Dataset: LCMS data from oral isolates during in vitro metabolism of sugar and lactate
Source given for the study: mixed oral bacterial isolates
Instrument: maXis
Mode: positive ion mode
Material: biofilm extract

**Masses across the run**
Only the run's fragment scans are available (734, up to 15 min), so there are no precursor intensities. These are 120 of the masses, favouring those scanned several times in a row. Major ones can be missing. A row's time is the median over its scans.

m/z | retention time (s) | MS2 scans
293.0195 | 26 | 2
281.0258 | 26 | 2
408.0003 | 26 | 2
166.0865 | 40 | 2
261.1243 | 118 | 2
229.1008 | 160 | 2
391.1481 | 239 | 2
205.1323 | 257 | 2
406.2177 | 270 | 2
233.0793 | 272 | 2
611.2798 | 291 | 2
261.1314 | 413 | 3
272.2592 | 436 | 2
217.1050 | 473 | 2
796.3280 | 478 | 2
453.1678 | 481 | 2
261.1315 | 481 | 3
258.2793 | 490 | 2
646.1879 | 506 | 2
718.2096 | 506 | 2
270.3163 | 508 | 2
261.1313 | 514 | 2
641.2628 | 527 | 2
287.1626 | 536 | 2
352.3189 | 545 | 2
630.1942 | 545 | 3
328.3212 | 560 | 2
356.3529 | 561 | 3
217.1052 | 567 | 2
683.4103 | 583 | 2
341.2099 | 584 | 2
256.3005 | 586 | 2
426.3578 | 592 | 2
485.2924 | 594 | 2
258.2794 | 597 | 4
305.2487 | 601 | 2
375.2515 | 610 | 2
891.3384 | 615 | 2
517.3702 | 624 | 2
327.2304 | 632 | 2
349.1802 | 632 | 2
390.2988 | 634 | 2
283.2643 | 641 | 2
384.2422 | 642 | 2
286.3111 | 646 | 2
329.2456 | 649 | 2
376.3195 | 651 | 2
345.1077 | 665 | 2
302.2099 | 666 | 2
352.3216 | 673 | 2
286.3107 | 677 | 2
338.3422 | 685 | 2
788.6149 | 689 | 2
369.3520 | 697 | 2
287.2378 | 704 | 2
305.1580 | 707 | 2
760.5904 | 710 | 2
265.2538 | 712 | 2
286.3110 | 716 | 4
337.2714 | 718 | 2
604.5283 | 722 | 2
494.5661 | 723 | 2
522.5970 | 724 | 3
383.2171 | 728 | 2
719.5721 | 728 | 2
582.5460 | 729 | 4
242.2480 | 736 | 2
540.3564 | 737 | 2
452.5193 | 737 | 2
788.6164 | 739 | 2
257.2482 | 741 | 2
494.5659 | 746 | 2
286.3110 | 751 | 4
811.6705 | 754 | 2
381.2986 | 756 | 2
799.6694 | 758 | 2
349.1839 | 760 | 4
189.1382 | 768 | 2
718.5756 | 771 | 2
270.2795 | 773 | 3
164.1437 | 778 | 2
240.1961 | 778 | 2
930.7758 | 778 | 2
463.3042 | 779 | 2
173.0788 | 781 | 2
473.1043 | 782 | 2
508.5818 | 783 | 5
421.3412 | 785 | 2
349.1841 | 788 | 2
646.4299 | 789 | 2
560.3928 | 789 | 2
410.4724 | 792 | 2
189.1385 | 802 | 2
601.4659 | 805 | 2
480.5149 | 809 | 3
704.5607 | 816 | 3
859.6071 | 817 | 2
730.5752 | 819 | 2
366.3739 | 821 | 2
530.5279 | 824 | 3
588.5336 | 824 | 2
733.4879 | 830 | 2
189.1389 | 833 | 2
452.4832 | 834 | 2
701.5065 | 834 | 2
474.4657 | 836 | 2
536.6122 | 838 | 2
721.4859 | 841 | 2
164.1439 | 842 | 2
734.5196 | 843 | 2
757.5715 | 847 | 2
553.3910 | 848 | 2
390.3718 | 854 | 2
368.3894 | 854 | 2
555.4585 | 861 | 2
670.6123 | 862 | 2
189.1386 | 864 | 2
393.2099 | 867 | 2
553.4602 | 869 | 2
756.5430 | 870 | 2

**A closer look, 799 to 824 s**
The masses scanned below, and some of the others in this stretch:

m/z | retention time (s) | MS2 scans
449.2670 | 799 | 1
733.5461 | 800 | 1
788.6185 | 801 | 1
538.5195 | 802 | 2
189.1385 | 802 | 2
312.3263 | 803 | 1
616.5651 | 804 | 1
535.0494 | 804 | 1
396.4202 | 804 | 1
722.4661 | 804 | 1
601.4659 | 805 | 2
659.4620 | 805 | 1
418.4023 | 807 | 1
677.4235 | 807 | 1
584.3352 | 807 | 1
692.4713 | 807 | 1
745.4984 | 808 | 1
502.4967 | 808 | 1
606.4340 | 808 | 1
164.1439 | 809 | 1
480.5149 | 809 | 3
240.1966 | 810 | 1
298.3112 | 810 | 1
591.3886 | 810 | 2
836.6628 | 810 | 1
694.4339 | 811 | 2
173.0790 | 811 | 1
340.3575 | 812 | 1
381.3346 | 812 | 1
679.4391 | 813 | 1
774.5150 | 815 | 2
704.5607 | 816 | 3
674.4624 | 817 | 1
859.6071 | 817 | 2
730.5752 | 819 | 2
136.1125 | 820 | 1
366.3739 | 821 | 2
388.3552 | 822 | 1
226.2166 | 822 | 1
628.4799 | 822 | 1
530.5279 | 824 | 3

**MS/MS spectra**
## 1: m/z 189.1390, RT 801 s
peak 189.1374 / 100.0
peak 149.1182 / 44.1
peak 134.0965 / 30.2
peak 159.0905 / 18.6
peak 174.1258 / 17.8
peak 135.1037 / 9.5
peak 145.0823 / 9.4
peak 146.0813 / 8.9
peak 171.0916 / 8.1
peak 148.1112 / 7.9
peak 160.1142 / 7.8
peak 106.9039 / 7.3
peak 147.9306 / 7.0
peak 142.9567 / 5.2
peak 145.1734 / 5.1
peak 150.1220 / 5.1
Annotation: Ion formula C12H17N2+; adduct and structure open. This scan alone may not settle the call. Confidence 0.96.
Annotated peaks: 134.0965 C9H12N+ (C3H5N lost) | 148.1112 C10H14N+ (C2H3N lost) | 159.0905 C10H11N2+ (C2H6 lost) | 189.1374 precursor

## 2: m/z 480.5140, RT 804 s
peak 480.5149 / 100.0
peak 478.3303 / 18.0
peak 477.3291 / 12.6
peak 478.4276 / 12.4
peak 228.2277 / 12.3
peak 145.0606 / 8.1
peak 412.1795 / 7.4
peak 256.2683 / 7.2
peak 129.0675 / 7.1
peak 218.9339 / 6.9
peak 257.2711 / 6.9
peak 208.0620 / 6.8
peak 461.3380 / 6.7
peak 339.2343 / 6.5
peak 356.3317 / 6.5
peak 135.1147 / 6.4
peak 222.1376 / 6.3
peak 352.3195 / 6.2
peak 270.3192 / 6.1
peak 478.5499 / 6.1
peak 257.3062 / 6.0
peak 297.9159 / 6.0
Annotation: Ion formula probably C32H66NO+. This scan alone may not settle the call.

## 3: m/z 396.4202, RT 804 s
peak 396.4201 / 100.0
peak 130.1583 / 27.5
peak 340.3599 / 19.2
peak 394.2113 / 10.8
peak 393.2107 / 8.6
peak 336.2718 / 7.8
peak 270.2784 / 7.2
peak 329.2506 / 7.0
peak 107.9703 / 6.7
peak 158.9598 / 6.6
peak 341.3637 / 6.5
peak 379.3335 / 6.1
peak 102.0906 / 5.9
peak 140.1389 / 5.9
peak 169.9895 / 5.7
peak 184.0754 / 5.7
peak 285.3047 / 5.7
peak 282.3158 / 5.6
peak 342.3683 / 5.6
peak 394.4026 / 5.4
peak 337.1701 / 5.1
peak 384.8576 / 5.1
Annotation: Ion formula probably C26H54NO+. This scan alone may not settle the call.

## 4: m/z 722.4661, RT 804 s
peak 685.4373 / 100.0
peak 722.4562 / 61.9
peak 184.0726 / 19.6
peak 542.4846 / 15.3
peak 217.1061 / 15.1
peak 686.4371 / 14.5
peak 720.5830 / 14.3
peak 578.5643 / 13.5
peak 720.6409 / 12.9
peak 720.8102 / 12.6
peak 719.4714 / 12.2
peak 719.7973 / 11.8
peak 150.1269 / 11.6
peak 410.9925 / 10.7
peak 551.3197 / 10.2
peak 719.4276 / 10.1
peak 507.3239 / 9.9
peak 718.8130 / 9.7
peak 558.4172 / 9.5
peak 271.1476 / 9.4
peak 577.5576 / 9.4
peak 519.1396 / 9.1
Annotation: Precursor loses 2 H2O to 686.4371. Tentative formulas, best first: C43H64NO8+, score 0.09. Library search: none.

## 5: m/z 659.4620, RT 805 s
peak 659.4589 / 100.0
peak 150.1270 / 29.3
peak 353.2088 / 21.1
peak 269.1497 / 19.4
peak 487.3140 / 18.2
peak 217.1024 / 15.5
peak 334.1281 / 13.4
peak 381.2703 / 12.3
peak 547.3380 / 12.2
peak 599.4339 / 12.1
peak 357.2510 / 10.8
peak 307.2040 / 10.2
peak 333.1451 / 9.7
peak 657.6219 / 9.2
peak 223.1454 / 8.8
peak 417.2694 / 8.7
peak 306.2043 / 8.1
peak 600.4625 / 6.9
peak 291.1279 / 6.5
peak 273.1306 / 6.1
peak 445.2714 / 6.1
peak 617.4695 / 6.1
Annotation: Ion formula probably C36H64N2NaO7+. The call may need more than this one scan. Confidence 0.60.
Annotated peaks: 150.1270 C10H16N+ | 445.2714 C23H38N2NaO5+ | 487.3140 C26H44N2NaO5+ | 547.3380 C28H48N2NaO7+ | 599.4339 C34H60N2NaO5+ (C2H4O2 lost) | 600.4625 C35H63NNaO5+ (CHNO2 lost) | 659.4589 precursor

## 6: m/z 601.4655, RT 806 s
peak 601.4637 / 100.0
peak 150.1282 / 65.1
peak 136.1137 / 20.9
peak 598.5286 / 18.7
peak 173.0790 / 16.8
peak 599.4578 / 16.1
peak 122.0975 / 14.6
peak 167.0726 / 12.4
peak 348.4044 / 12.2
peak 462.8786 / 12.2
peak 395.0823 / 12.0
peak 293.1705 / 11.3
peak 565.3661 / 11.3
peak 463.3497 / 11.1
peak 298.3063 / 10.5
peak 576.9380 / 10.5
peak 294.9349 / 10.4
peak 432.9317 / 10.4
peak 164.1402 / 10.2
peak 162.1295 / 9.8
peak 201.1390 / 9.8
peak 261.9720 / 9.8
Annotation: By mass alone: 150.1282 C10H16N+, 136.1137 C9H14N+, 122.0975 C8H12N+. Formula: undetermined. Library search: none.

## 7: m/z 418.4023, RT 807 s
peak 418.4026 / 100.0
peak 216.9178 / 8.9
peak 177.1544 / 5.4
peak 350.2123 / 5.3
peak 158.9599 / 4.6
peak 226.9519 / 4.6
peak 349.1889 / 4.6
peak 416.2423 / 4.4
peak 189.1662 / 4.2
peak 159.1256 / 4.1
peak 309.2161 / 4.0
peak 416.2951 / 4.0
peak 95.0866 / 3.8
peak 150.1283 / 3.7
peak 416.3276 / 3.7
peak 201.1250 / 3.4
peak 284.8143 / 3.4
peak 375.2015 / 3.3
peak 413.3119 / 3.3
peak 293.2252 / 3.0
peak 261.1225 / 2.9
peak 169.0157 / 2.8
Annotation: Ion formula probably C26H53NNaO+. Another ion of the same compound would help confirm this.

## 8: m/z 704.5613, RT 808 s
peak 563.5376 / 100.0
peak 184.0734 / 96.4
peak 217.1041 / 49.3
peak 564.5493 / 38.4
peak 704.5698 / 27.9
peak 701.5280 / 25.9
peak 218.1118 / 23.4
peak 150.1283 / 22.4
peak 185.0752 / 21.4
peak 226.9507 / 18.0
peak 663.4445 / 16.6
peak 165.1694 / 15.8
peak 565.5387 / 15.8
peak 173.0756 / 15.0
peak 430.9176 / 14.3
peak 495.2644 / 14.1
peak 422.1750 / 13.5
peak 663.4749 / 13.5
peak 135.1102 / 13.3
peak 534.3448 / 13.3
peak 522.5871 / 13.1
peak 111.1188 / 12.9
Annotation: Ion formula probably C39H79NO7P+.

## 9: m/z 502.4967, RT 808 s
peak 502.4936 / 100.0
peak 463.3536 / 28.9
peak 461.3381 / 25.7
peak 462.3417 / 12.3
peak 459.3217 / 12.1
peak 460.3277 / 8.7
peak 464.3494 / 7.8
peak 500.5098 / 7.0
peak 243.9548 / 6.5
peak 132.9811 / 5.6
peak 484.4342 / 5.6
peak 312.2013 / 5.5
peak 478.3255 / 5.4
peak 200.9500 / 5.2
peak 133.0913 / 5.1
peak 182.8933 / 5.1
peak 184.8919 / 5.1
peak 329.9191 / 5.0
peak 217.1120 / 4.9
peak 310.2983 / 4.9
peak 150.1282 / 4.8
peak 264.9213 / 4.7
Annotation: Ion formula probably C32H65NNaO+. Another ion of the same compound would help confirm this.

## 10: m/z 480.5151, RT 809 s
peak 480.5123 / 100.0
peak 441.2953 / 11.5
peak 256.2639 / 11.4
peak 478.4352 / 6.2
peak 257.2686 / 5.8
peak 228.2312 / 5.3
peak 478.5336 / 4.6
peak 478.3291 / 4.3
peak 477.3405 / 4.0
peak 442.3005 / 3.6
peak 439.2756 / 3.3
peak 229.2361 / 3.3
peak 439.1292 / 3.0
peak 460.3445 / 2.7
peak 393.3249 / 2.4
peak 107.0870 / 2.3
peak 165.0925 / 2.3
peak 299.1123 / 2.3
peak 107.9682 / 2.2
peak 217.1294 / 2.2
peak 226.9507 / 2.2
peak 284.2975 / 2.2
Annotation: Ion formula probably C32H66NO+. This scan alone may not settle the call.

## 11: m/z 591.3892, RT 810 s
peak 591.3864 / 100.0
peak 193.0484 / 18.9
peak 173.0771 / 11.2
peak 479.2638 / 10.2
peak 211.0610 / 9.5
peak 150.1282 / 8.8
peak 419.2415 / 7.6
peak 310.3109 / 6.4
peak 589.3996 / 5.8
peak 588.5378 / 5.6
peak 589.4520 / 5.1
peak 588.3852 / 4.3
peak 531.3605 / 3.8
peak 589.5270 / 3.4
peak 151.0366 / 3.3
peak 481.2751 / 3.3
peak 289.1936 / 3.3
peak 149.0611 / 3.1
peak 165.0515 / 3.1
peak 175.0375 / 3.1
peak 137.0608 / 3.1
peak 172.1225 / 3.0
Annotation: Precursor loses C2H4O2 to 531.3605. By mass alone: 150.1282 C10H16N+. Formula: undetermined. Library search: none.

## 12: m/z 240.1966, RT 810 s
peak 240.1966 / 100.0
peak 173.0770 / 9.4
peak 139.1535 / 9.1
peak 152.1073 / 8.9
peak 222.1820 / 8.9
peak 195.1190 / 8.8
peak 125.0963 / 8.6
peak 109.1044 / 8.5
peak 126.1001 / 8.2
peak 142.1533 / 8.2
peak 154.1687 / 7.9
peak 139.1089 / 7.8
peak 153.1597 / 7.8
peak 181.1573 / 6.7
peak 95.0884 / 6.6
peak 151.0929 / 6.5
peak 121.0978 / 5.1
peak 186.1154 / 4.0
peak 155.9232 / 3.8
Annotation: Ion formula probably C14H26NO2+. This scan alone may not settle the call.

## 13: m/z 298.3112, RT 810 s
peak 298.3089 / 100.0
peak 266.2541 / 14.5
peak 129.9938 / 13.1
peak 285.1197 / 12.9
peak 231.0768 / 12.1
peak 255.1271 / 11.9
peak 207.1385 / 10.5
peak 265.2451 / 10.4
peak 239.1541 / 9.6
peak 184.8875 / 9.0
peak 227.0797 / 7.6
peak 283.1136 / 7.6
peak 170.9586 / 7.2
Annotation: Ion formula probably C19H40NO+.

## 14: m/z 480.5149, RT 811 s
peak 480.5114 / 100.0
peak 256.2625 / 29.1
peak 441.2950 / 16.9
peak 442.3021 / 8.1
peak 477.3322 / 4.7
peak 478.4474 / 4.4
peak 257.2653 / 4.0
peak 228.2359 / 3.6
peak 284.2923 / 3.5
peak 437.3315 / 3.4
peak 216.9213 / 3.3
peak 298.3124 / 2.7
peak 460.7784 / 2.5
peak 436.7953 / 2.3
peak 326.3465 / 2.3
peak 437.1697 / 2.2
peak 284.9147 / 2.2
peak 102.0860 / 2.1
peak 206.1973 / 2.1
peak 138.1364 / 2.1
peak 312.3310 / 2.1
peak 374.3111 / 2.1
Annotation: Ion C32H66NO+, likely [M+H]+ of C32H65NO; structure open.

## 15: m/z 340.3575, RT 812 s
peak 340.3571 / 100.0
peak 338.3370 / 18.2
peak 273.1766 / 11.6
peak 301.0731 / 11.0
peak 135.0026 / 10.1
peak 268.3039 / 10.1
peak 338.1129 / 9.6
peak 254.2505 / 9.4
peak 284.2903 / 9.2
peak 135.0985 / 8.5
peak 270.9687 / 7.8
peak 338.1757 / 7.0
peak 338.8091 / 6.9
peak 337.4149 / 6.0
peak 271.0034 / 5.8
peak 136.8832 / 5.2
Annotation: Ion formula C22H46NO+; adduct and structure open. This scan alone may not settle the call.

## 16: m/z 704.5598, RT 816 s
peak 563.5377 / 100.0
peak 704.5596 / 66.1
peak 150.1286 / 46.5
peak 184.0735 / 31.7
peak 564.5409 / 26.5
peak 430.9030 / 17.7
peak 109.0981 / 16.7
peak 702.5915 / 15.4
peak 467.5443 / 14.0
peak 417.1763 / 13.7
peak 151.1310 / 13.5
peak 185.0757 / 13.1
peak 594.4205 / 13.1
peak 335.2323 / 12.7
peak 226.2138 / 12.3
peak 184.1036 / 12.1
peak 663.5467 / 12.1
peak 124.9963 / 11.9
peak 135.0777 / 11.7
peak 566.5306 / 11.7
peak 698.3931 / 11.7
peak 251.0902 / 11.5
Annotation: Ion formula probably C39H79NO7P+.

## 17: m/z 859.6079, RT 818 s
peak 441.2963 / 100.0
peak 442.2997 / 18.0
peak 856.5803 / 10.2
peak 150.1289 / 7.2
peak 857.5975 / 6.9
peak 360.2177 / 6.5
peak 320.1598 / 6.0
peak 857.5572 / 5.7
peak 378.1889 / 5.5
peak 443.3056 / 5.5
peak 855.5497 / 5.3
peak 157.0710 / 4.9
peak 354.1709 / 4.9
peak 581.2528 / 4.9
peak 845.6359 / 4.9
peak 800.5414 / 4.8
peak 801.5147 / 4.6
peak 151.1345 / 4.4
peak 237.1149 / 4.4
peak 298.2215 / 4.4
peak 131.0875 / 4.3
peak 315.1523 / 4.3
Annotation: Ion formula C52H84NaO8+; adduct and structure open. This scan alone may not settle the call. Confidence 0.97.
Annotated peaks: 315.1523 C17H24NaO4+

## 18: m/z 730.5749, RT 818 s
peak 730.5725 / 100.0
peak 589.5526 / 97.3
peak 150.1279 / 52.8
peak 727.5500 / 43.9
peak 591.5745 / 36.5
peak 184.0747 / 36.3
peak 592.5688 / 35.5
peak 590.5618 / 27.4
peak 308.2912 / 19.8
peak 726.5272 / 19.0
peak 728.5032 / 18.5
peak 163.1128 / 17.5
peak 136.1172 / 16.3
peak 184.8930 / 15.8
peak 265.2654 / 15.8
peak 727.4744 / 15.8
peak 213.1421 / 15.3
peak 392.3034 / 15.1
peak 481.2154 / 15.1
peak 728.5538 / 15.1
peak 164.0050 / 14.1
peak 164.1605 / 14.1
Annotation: Ion formula probably C41H81NO7P+.

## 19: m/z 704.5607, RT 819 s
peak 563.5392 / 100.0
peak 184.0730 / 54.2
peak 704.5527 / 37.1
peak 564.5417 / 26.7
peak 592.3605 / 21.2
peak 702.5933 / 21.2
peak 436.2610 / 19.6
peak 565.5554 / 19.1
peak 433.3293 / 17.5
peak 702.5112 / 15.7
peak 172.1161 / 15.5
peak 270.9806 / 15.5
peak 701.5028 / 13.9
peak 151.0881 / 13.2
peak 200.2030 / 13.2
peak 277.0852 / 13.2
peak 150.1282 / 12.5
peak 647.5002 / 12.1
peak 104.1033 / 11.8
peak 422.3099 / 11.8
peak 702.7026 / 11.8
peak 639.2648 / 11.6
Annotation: Ion formula probably C39H79NO7P+.

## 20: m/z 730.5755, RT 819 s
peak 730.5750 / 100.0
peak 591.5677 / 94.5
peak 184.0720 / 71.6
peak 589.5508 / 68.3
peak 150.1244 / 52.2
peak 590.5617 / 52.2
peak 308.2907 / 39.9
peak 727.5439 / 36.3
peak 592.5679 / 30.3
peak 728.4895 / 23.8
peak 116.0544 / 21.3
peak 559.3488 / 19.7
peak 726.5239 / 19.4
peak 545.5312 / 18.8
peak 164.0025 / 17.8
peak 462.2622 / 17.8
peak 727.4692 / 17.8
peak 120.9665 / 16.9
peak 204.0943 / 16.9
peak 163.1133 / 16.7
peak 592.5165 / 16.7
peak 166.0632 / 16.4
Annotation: Ion formula probably C41H81NO7P+. Confidence 0.57.
Annotated peaks: 120.9665 C2H2O4P+ | 163.1133 C11H15O+ | 184.0720 C5H15NO4P+ | 308.2907 C20H38NO+ | 462.2622 C22H41NO7P+ | 545.5312 C37H69O2+ | 589.5508 C39H73O3+ | 590.5617 C35H77NO3P+ | 592.5679 C38H74NO3+ | 730.5750 precursor

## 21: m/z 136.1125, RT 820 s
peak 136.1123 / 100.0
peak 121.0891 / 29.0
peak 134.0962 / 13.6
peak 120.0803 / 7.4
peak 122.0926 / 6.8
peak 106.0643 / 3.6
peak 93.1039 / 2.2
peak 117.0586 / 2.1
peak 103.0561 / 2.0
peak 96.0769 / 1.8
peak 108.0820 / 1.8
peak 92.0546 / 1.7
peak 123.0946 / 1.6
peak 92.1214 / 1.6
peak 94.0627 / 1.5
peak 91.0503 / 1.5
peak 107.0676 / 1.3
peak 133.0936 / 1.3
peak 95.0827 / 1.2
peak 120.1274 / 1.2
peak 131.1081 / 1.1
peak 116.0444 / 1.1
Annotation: Ion formula C9H14N+; adduct and structure open. Confidence 0.98. Class: Pyridines and derivatives. This scan alone may not settle the call.
Annotated peaks: 106.0643 C7H8N+ (C2H6 lost) | 108.0820 C7H10N+ (C2H4 lost) | 120.0803 C8H10N+ (CH4 lost) | 136.1123 precursor

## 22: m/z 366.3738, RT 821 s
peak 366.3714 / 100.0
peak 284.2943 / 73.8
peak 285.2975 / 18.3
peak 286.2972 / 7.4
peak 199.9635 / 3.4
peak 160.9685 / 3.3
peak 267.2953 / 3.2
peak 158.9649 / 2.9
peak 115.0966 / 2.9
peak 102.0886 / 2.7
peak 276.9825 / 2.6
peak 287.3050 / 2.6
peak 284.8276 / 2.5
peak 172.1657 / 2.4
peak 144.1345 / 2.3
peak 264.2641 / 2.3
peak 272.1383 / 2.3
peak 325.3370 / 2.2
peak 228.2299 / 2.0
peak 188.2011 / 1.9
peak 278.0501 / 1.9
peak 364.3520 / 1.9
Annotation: Ion C24H48NO+, likely [M+H]+ of C24H47NO; structure open. This scan alone may not settle the call. Confidence 0.75.
Annotated peaks: 284.2943 C18H38NO+ (C6H10 lost) | 366.3714 precursor

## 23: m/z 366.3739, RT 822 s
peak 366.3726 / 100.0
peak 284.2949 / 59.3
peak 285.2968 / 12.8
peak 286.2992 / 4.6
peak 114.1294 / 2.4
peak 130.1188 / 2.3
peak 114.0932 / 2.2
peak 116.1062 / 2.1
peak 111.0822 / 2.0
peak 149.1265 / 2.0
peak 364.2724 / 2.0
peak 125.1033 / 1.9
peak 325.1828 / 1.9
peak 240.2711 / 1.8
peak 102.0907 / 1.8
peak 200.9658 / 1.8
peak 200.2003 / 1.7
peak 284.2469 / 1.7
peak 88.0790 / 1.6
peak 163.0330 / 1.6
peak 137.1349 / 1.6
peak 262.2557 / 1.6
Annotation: [M+H]+ of C24H47NO; probably N-cyclohexyloctadecanamide, CCCCCCCCCCCCCCCCCC(=O)NC1CCCCC1 or a near isomer. This scan alone may not settle the call. Confidence 0.73.
Annotated peaks: 284.2949 C18H38NO+ (C6H10 lost) | 366.3726 precursor

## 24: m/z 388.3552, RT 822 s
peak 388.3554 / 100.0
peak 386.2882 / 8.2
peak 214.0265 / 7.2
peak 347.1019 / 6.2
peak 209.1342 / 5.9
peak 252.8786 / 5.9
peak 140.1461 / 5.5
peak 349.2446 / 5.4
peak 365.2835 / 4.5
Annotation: Comes out with scan 23, and the two masses fit one molecule, C24H47NO, as [M+H]+ there and [M+Na]+ here. The ion is then C24H47NNaO+.

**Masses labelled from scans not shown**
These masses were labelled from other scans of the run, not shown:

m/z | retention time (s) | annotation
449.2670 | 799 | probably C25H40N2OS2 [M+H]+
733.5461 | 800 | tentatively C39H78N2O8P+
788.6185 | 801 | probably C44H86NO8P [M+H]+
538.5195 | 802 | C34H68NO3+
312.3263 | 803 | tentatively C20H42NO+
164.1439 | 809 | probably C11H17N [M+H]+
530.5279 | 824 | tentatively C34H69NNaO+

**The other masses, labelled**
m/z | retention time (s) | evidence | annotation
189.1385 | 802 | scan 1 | probably C12H17N2+
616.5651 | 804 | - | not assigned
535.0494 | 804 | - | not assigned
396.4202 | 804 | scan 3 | tentatively C26H54NO+
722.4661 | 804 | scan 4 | not assigned
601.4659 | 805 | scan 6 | not assigned
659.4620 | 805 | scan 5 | tentatively C36H64N2NaO7+
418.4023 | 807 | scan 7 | tentatively C26H53NNaO+
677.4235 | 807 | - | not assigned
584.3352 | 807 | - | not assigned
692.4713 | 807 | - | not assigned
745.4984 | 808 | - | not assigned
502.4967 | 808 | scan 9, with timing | probably [M+Na]+ of the molecule that gives 480.5149 (C32H65NO)
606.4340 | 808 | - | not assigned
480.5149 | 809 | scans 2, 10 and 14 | probably C32H65NO [M+H]+
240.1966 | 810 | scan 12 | tentatively C14H26NO2+
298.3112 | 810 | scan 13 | tentatively C19H40NO+
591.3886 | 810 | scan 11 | not assigned
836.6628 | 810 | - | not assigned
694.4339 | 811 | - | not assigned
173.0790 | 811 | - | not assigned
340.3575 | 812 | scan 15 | probably C22H46NO+
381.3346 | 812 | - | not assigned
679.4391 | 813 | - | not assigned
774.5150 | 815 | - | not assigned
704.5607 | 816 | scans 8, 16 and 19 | tentatively C39H79NO7P+
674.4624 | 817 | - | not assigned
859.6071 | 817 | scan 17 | probably C52H84NaO8+
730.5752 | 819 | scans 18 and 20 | tentatively C41H81NO7P+
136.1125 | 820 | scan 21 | probably C9H14N+
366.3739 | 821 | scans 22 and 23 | likely N-cyclohexyloctadecanamide or an isomer, C24H47NO [M+H]+, usually a lab contaminant
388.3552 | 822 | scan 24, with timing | probably [M+Na]+ of the molecule that gives 366.3739 (likely N-cyclohexyloctadecanamide or an isomer), usually a lab contaminant
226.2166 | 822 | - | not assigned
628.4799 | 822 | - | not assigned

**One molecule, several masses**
- At 809 s, 2 masses probably come from one molecule, C32H65NO: 480.5149 [M+H]+ and 502.4967 [M+Na]+.
- At 821 s, 2 masses probably come from one molecule, likely N-cyclohexyloctadecanamide or an isomer (C24H47NO), usually a lab contaminant: 366.3739 [M+H]+ and 388.3552 [M+Na]+.